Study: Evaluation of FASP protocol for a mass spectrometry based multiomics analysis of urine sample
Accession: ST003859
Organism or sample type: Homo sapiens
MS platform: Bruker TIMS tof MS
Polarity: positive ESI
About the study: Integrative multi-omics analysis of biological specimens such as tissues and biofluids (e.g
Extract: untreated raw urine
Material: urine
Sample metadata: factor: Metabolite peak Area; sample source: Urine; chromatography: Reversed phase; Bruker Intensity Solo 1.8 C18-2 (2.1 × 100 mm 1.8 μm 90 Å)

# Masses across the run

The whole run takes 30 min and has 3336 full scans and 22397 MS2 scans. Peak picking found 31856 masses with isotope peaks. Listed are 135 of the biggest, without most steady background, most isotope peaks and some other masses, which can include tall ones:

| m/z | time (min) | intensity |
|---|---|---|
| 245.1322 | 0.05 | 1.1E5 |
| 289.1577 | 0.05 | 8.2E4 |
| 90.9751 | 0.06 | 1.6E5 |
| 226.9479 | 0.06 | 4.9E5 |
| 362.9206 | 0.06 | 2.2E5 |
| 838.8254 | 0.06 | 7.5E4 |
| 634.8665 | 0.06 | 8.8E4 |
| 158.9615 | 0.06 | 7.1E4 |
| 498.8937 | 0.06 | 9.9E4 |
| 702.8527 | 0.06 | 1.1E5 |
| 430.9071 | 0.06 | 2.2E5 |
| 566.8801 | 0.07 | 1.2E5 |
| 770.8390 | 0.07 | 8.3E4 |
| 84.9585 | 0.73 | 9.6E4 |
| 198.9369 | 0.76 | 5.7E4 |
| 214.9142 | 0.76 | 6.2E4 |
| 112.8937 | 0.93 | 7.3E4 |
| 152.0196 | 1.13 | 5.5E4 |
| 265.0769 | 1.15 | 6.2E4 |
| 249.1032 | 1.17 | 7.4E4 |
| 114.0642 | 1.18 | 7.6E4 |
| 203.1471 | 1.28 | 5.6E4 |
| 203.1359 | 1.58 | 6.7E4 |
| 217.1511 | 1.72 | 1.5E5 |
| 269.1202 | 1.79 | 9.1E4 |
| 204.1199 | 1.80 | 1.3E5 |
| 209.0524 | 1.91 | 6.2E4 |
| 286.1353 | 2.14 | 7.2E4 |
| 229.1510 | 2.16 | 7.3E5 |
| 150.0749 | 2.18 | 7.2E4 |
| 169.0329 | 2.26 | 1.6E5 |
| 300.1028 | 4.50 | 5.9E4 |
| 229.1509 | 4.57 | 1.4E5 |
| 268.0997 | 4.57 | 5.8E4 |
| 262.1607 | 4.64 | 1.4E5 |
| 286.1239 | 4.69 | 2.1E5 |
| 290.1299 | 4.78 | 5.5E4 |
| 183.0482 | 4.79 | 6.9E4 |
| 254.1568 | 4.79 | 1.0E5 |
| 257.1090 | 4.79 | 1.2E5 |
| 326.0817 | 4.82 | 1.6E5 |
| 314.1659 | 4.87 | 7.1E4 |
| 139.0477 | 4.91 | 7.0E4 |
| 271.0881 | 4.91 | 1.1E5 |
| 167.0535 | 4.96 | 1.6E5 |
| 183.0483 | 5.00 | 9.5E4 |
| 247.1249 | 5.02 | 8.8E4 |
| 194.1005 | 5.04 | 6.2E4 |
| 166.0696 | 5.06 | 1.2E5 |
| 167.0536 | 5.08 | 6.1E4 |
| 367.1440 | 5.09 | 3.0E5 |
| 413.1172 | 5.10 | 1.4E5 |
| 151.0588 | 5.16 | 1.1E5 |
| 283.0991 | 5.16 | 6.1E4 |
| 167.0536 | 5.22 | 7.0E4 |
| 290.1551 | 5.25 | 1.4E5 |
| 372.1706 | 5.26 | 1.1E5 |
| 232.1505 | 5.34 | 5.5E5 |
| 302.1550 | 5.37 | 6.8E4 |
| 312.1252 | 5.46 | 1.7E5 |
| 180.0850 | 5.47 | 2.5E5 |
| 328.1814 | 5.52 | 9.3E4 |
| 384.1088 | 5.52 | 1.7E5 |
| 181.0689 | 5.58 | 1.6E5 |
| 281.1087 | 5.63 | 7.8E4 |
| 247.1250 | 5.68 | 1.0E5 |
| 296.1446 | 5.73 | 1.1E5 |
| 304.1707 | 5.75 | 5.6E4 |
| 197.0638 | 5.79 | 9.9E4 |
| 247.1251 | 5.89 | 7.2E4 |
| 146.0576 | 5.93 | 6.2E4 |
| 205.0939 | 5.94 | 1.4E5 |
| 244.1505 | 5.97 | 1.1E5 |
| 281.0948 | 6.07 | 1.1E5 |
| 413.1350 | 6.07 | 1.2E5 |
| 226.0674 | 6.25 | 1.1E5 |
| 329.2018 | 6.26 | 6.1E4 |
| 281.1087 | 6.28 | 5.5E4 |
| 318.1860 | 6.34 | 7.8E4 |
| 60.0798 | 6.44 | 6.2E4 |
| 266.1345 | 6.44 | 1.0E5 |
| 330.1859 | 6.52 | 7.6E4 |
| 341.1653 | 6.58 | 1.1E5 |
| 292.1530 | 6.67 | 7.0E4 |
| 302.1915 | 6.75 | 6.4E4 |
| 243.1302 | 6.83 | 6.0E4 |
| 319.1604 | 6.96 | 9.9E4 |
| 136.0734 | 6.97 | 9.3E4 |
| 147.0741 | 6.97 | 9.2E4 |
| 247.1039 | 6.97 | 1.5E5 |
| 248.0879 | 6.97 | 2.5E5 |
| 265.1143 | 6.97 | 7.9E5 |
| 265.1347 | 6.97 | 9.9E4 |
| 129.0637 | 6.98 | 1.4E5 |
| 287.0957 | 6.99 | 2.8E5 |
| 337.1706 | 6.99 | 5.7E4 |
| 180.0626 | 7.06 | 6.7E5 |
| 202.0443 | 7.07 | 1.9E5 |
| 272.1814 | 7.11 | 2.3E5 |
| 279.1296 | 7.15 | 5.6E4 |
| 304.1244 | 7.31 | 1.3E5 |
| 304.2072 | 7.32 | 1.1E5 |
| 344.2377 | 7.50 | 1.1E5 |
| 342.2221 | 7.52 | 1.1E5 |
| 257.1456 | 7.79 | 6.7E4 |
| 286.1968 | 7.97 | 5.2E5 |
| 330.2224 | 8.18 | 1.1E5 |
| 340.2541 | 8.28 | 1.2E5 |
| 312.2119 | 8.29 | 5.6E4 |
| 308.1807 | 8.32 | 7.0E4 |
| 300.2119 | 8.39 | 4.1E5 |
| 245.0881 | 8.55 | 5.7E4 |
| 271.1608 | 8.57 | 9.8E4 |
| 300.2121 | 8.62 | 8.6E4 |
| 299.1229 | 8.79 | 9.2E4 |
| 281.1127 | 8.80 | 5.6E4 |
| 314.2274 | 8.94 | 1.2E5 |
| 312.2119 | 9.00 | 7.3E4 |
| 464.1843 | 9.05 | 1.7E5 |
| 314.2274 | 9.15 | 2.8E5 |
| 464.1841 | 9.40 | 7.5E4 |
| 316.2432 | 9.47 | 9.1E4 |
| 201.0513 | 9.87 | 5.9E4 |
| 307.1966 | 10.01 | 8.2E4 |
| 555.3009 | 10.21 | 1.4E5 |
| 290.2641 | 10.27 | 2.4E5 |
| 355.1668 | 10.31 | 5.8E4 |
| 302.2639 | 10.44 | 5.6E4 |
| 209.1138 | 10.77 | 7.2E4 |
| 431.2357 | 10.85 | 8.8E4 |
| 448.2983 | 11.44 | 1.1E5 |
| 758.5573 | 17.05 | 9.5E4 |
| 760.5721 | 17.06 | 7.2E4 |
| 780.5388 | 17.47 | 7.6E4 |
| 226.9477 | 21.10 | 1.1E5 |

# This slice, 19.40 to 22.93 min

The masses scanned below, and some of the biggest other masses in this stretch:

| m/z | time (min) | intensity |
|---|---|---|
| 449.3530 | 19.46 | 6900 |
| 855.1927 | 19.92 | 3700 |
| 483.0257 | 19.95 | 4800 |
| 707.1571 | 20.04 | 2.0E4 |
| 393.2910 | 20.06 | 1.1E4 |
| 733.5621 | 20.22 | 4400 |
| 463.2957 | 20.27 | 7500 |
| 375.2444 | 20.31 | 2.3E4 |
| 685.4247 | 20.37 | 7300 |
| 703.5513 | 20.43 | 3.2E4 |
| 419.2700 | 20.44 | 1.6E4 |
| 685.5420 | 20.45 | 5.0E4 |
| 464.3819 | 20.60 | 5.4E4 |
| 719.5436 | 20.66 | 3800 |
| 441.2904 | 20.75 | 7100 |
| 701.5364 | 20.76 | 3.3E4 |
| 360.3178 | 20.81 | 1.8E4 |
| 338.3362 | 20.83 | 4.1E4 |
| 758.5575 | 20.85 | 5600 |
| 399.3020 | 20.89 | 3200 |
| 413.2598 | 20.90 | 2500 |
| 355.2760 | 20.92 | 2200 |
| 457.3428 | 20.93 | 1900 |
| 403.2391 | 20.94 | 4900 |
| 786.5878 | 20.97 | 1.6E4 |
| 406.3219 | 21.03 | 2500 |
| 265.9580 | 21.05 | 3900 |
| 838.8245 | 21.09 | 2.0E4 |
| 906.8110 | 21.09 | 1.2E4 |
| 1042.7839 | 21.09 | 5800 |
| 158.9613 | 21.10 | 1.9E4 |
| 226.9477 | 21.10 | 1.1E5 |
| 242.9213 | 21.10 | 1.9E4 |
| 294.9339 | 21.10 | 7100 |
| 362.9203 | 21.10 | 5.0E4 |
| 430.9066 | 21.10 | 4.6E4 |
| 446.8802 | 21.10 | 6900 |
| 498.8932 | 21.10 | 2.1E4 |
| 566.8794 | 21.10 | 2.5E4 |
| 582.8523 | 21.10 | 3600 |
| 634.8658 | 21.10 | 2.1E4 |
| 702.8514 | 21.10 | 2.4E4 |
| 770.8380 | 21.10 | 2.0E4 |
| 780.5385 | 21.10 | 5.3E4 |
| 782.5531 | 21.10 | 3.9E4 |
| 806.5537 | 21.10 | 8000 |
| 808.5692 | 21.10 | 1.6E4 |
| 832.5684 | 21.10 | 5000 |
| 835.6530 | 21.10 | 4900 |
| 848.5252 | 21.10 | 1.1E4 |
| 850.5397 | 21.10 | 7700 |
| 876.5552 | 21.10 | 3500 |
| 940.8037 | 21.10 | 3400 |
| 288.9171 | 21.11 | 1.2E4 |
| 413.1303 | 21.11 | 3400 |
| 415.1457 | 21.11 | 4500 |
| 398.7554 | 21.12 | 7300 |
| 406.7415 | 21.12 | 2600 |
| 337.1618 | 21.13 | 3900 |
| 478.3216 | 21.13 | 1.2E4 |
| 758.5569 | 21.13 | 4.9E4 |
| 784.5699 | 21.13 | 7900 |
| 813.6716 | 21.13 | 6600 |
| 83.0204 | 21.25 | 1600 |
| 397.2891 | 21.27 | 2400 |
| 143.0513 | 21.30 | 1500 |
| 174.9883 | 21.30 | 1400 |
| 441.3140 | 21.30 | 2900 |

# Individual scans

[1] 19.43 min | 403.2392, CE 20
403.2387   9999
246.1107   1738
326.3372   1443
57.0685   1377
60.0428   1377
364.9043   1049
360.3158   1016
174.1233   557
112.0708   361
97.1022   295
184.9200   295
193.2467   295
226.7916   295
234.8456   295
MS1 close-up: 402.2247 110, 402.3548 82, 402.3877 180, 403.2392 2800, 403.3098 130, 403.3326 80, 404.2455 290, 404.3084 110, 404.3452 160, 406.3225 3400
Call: Small ions: 97.1022 C7H13+, 60.0428 C2H6NO+, 57.0685 C4H9+. Formula: undetermined. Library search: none.

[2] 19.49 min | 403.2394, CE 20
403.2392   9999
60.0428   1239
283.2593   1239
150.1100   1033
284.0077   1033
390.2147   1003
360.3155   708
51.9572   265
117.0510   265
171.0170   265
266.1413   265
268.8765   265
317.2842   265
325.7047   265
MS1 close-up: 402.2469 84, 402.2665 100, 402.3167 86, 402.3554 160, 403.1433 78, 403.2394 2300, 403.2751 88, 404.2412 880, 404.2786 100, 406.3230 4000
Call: Small ions: 150.1100 C6H16NO3+, 60.0428 C2H6NO+. Formula: undetermined. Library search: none.

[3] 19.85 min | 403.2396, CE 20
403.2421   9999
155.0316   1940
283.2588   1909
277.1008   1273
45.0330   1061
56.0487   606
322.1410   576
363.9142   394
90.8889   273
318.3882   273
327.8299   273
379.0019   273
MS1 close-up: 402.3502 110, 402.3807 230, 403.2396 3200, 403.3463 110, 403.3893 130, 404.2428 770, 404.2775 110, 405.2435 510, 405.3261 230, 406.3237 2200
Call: Small ions: 56.0487 C3H6N+, 45.0330 C2H5O+. Formula: undetermined. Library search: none.

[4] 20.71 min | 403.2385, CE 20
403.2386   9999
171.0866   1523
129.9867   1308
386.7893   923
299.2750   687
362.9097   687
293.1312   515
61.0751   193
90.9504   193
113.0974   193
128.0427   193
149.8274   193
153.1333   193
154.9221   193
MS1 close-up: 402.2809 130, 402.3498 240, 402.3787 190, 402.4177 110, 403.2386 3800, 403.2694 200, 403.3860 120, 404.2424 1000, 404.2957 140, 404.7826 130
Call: Small ions: 113.0974 C7H13O+, 61.0751 C2H9N2+. Formula: undetermined. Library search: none.

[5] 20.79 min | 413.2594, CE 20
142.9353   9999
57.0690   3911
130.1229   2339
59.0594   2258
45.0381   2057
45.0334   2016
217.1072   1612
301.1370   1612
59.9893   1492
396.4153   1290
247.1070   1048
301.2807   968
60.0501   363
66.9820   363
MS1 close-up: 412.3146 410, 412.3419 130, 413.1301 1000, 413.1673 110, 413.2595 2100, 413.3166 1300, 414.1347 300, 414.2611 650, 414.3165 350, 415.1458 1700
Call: Small ions: 59.0594 C2H7N2+, 57.0690 C4H9+, 45.0334 C2H5O+. Formula: undetermined. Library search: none. The spectrum may be mixed.

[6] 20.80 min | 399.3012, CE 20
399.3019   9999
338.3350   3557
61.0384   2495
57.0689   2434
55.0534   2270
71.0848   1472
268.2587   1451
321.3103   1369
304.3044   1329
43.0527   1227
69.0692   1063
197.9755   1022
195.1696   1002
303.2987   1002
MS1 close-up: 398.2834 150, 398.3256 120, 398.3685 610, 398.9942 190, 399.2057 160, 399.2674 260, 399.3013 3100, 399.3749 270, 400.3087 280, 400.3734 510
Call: Small ions: 71.0848 C5H11+, 69.0692 C5H9+, 57.0689 C4H9+, 55.0534 C4H7+, 43.0527 C3H7+. Formula: undetermined. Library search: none.

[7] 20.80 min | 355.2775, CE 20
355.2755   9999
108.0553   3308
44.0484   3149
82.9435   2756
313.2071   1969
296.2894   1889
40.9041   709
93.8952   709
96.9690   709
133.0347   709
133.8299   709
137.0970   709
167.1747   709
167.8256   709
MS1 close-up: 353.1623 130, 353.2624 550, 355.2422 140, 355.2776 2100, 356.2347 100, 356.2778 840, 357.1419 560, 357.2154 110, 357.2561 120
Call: Small ions: 137.0970 C9H13O+, 44.0484 C2H6N+. Formula: undetermined. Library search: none.

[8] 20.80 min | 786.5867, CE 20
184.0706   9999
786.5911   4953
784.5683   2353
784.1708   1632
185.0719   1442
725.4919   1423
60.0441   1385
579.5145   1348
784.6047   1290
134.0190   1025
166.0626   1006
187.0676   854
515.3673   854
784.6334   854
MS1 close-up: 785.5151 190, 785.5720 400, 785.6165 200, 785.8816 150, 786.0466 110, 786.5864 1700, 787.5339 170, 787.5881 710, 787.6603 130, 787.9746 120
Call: Composition C44H85NO8P+; not identified further. A better scan would help confirm this.
Peak assignments:
- 60.0441 C2H6NO+
- 184.0706 C5H15NO4P+
- 515.3673 C25H56O8P+
- 579.5145 C33H72O5P+
- 786.5911 precursor

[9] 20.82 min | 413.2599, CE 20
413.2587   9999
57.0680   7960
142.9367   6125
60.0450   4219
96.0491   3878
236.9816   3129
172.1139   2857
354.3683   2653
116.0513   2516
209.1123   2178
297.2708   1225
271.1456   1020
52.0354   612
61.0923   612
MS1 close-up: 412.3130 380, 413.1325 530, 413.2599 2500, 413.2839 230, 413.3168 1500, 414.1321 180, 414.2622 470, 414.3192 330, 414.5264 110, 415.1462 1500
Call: Small ions: 60.0450 C2H6NO+, 57.0680 C4H9+. Formula: undetermined. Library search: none.

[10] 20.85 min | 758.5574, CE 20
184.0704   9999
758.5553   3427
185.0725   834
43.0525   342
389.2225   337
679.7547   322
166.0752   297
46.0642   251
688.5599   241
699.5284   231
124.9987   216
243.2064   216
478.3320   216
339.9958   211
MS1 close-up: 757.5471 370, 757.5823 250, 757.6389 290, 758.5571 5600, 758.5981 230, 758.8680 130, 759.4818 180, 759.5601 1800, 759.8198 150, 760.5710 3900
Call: Tentatively the lipid PC 34:2 (C42H80NO8P, [M+H]+).
Peak assignments:
- 184.0704 C5H15NO4P+

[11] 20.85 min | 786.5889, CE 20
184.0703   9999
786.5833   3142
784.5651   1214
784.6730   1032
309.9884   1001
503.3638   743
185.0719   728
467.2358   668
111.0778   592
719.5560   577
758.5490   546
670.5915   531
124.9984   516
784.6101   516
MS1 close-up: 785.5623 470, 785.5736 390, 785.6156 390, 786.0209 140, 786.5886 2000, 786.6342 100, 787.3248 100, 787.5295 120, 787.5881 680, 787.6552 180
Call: Tentatively the lipid PC 36:2 (C44H85NO8P, [M]+).
Peak assignments:
- 124.9984 C2H6O4P+
- 184.0703 C5H15NO4P+
- 719.5560 C40H80O8P+ (loss of C4H5N)

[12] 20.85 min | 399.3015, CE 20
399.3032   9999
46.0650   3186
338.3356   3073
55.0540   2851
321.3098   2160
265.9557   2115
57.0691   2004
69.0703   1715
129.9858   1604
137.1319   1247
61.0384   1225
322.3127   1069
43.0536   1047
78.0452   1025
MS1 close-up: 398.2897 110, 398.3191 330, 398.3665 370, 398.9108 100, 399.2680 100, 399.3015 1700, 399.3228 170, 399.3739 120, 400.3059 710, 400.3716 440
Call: Small ions: 69.0703 C5H9+, 57.0691 C4H9+, 55.0540 C4H7+, 46.0650 C2H8N+, 43.0536 C3H7+. Formula: undetermined. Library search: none.

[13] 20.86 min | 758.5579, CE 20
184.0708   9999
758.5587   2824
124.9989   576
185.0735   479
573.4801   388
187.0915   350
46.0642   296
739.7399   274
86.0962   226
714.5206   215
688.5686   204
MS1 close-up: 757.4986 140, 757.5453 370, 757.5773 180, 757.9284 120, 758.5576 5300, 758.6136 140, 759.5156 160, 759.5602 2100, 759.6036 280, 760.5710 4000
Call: Tentatively the lipid PC 34:2 (C42H80NO8P, [M+H]+).
Peak assignments:
- 124.9989 C2H6O4P+
- 184.0708 C5H15NO4P+
- 758.5587 precursor

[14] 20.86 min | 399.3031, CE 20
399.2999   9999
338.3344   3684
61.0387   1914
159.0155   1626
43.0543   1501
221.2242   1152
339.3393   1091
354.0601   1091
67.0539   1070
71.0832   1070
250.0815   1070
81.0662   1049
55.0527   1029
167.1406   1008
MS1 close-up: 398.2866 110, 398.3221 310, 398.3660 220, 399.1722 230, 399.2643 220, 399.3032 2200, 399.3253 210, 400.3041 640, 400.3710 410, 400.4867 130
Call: Small ions: 55.0527 C4H7+, 43.0543 C3H7+. Formula: undetermined. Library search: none.

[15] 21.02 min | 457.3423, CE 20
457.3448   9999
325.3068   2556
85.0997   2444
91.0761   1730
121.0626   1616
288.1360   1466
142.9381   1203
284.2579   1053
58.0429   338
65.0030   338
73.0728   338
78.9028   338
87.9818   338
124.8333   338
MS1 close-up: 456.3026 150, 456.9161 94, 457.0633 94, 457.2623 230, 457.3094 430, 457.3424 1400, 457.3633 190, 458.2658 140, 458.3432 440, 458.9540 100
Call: Small ions: 91.0761 C4H11O2+, 85.0997 C6H13+. Ranked ion formulas (unconfirmed): C26H50O4P+ 0.10. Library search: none.

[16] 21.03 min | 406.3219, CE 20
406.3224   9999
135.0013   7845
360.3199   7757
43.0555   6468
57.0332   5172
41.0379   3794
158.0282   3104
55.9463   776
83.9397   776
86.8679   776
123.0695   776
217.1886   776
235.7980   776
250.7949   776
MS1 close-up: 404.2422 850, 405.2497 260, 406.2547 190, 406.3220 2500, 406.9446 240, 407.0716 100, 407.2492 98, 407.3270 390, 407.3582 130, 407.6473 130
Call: Mass differences fit CH2O2 to 360.3199. Small ions: 57.0332 C3H5O+, 43.0555 C3H7+, 41.0379 C3H5+. Formula: undetermined. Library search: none.

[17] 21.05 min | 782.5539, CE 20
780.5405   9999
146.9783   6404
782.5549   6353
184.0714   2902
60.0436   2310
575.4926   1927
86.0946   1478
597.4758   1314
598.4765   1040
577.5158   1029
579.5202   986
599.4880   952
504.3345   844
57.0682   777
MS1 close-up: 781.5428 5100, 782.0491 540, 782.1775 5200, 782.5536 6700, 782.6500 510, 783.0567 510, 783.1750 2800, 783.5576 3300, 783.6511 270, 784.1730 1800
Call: Ion formula probably C42H80NNaO8P+. What was isolated is the M+2 isotope of that ion. The spectrum may be mixed.

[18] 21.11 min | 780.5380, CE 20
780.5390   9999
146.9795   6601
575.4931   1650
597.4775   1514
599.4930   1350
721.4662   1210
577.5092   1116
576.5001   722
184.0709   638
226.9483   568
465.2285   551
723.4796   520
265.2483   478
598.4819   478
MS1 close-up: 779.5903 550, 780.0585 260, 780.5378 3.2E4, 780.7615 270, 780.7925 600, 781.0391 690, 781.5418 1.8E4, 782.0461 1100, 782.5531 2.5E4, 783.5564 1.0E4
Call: Composition C42H80NNaO8P+; not identified further.
Peak assignments:
- 721.4662 C39H71NaO8P+ (loss of C3H9N)

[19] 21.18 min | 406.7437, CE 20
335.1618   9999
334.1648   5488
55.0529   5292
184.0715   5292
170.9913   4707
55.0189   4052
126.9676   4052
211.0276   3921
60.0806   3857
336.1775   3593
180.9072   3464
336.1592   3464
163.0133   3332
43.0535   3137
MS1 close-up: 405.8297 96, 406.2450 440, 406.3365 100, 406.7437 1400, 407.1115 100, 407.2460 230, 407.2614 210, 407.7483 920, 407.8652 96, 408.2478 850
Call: Small ions: 60.0806 C3H10N+, 55.0529 C4H7+, 55.0189 C3H3O+, 43.0535 C3H7+. Formula: undetermined. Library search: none. The spectrum may be mixed.

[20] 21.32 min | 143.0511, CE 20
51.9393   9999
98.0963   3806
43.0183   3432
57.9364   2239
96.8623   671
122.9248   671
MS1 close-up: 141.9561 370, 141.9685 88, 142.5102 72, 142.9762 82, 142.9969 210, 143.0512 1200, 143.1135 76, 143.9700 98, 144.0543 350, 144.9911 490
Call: Small ions: 43.0183 C2H3O+. Formula: undetermined. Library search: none.

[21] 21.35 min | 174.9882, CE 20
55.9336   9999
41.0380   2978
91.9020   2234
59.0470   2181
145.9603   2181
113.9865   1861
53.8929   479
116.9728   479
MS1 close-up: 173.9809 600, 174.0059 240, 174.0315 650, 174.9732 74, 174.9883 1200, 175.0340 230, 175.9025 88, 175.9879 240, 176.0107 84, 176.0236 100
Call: Likely inorganic or metal-containing ion.

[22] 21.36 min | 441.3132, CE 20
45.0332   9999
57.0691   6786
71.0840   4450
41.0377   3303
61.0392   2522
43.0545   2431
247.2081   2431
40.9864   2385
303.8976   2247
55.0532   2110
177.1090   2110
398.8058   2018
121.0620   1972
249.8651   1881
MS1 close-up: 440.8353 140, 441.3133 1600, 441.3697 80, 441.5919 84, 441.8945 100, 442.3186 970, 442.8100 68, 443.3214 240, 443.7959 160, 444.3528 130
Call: Small ions: 71.0840 C5H11+, 57.0691 C4H9+, 55.0532 C4H7+, 45.0332 C2H5O+, 43.0545 C3H7+, 41.0377 C3H5+. Formula: undetermined. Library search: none.

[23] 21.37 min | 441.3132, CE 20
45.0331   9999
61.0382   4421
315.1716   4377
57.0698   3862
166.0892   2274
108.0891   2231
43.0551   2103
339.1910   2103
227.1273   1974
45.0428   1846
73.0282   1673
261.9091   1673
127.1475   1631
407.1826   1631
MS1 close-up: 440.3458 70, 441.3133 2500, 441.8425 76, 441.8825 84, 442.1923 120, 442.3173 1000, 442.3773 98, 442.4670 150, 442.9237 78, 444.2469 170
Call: Small ions: 127.1475 C9H19+, 73.0282 C3H5O2+, 57.0698 C4H9+, 45.0331 C2H5O+, 43.0551 C3H7+. Formula: undetermined. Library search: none.

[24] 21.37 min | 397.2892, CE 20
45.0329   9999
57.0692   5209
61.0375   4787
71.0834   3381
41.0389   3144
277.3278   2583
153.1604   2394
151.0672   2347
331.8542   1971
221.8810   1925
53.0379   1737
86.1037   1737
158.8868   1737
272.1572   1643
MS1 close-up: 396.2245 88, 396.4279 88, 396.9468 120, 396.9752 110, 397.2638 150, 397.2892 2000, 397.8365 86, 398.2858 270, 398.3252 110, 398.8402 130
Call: Ion formula probably C23H41O5+. A better scan would help confirm this.
Peak assignments:
- 41.0389 C3H5+
- 45.0329 C2H5O+
- 53.0379 C4H5+
- 57.0692 C4H9+
- 71.0834 C5H11+
Structure candidates for C23H40O5 [M+H]+, most likely first:
- nonoxynol 4, CCCCCCCCCc1ccc(OCCOCCOCCOCCO)cc1 0.11
- CC(C)CCCCCCc1ccc(OCCOCCOCCOCCO)cc1 0.04
- something else 0.85

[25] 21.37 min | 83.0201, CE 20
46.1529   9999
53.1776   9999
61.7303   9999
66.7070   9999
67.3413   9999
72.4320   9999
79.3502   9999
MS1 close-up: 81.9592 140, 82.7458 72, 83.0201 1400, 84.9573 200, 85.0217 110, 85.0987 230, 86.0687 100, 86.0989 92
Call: Ion formula probably CH4N2NaO+. This ion alone may not settle the call. Much of the strong signal is not assigned to this ion.

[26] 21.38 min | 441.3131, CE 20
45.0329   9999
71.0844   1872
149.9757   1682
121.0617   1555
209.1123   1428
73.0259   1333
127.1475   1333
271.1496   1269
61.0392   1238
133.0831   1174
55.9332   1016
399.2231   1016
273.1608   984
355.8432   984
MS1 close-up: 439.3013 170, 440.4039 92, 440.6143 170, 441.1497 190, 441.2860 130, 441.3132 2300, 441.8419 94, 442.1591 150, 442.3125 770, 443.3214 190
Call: Small ions: 127.1475 C9H19+, 71.0844 C5H11+, 45.0329 C2H5O+. Formula: undetermined. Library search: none.

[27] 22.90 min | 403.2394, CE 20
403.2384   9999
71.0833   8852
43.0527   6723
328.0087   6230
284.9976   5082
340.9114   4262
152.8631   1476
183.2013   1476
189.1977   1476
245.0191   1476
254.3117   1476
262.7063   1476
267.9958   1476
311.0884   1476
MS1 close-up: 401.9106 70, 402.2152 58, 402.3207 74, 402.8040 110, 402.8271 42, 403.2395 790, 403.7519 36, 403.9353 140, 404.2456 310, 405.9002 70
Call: Small ions: 71.0833 C5H11+, 43.0527 C3H7+. Formula: undetermined. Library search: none.

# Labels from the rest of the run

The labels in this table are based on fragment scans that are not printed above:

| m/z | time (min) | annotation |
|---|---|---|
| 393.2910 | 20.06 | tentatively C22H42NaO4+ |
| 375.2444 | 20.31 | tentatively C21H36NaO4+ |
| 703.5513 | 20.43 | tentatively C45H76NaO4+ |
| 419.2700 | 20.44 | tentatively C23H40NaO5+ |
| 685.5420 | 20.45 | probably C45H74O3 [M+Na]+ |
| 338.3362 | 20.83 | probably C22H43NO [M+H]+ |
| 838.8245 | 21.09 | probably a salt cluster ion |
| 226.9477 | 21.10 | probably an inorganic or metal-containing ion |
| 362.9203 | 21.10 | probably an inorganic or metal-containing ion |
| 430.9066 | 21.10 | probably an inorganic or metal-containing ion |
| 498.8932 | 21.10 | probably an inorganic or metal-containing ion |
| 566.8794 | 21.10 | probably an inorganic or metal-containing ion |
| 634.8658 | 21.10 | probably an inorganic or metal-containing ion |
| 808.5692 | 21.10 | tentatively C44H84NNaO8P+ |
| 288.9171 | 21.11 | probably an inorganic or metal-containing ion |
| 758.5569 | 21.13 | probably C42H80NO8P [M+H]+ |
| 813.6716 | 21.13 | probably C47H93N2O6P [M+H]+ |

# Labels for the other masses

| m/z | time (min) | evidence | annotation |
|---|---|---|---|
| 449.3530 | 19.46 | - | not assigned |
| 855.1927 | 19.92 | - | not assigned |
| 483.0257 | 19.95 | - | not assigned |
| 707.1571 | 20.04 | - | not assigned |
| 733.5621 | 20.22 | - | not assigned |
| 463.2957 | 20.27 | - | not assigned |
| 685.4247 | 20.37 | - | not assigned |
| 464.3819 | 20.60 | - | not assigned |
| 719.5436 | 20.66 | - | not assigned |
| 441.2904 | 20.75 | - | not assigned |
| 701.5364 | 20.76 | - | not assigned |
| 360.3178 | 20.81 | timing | probably [M+Na]+ of the molecule that gives 338.3362 (C22H43NO) |
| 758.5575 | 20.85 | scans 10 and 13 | tentatively PC 34:2, C42H80NO8P [M+H]+ |
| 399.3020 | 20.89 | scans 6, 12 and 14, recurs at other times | not assigned (perhaps background, or a peak's tail) |
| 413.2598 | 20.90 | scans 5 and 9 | not assigned |
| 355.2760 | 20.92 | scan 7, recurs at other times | not assigned (perhaps background, or a peak's tail) |
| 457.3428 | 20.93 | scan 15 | not assigned |
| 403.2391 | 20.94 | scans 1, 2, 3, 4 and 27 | not assigned |
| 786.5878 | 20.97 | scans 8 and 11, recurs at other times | tentatively PC 36:2, C44H85NO8P [M]+ (perhaps background, or a peak's tail) |
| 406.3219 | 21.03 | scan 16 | not assigned |
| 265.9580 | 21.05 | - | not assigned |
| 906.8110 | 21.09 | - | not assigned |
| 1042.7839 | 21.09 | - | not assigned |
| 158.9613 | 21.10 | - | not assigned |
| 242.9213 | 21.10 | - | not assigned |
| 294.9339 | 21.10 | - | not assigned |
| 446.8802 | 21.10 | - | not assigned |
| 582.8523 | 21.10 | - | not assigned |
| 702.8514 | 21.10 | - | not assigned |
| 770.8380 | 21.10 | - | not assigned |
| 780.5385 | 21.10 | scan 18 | C42H80NNaO8P+ |
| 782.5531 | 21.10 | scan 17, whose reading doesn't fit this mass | not assigned |
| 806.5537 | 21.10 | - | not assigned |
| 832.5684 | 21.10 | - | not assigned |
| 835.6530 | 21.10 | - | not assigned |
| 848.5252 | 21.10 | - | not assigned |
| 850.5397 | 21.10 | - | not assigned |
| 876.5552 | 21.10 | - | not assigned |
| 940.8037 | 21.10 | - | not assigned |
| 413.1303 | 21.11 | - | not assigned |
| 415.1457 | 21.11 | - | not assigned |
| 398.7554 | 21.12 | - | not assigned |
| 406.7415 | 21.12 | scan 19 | not assigned |
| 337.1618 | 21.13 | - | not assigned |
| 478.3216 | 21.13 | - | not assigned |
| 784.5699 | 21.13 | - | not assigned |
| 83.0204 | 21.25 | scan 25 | tentatively CH4N2NaO+ (the spectrum may be mixed) |
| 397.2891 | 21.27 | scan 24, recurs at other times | tentatively C23H41O5+ (perhaps background, or a peak's tail) |
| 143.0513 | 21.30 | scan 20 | not assigned |
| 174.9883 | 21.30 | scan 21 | probably an inorganic or metal-containing ion |
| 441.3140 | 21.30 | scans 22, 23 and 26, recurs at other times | not assigned (perhaps background, or a peak's tail) |

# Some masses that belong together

- At 20.83 min, 2 masses probably come from one molecule, C22H43NO: 338.3362 [M+H]+ and 360.3178 [M+Na]+.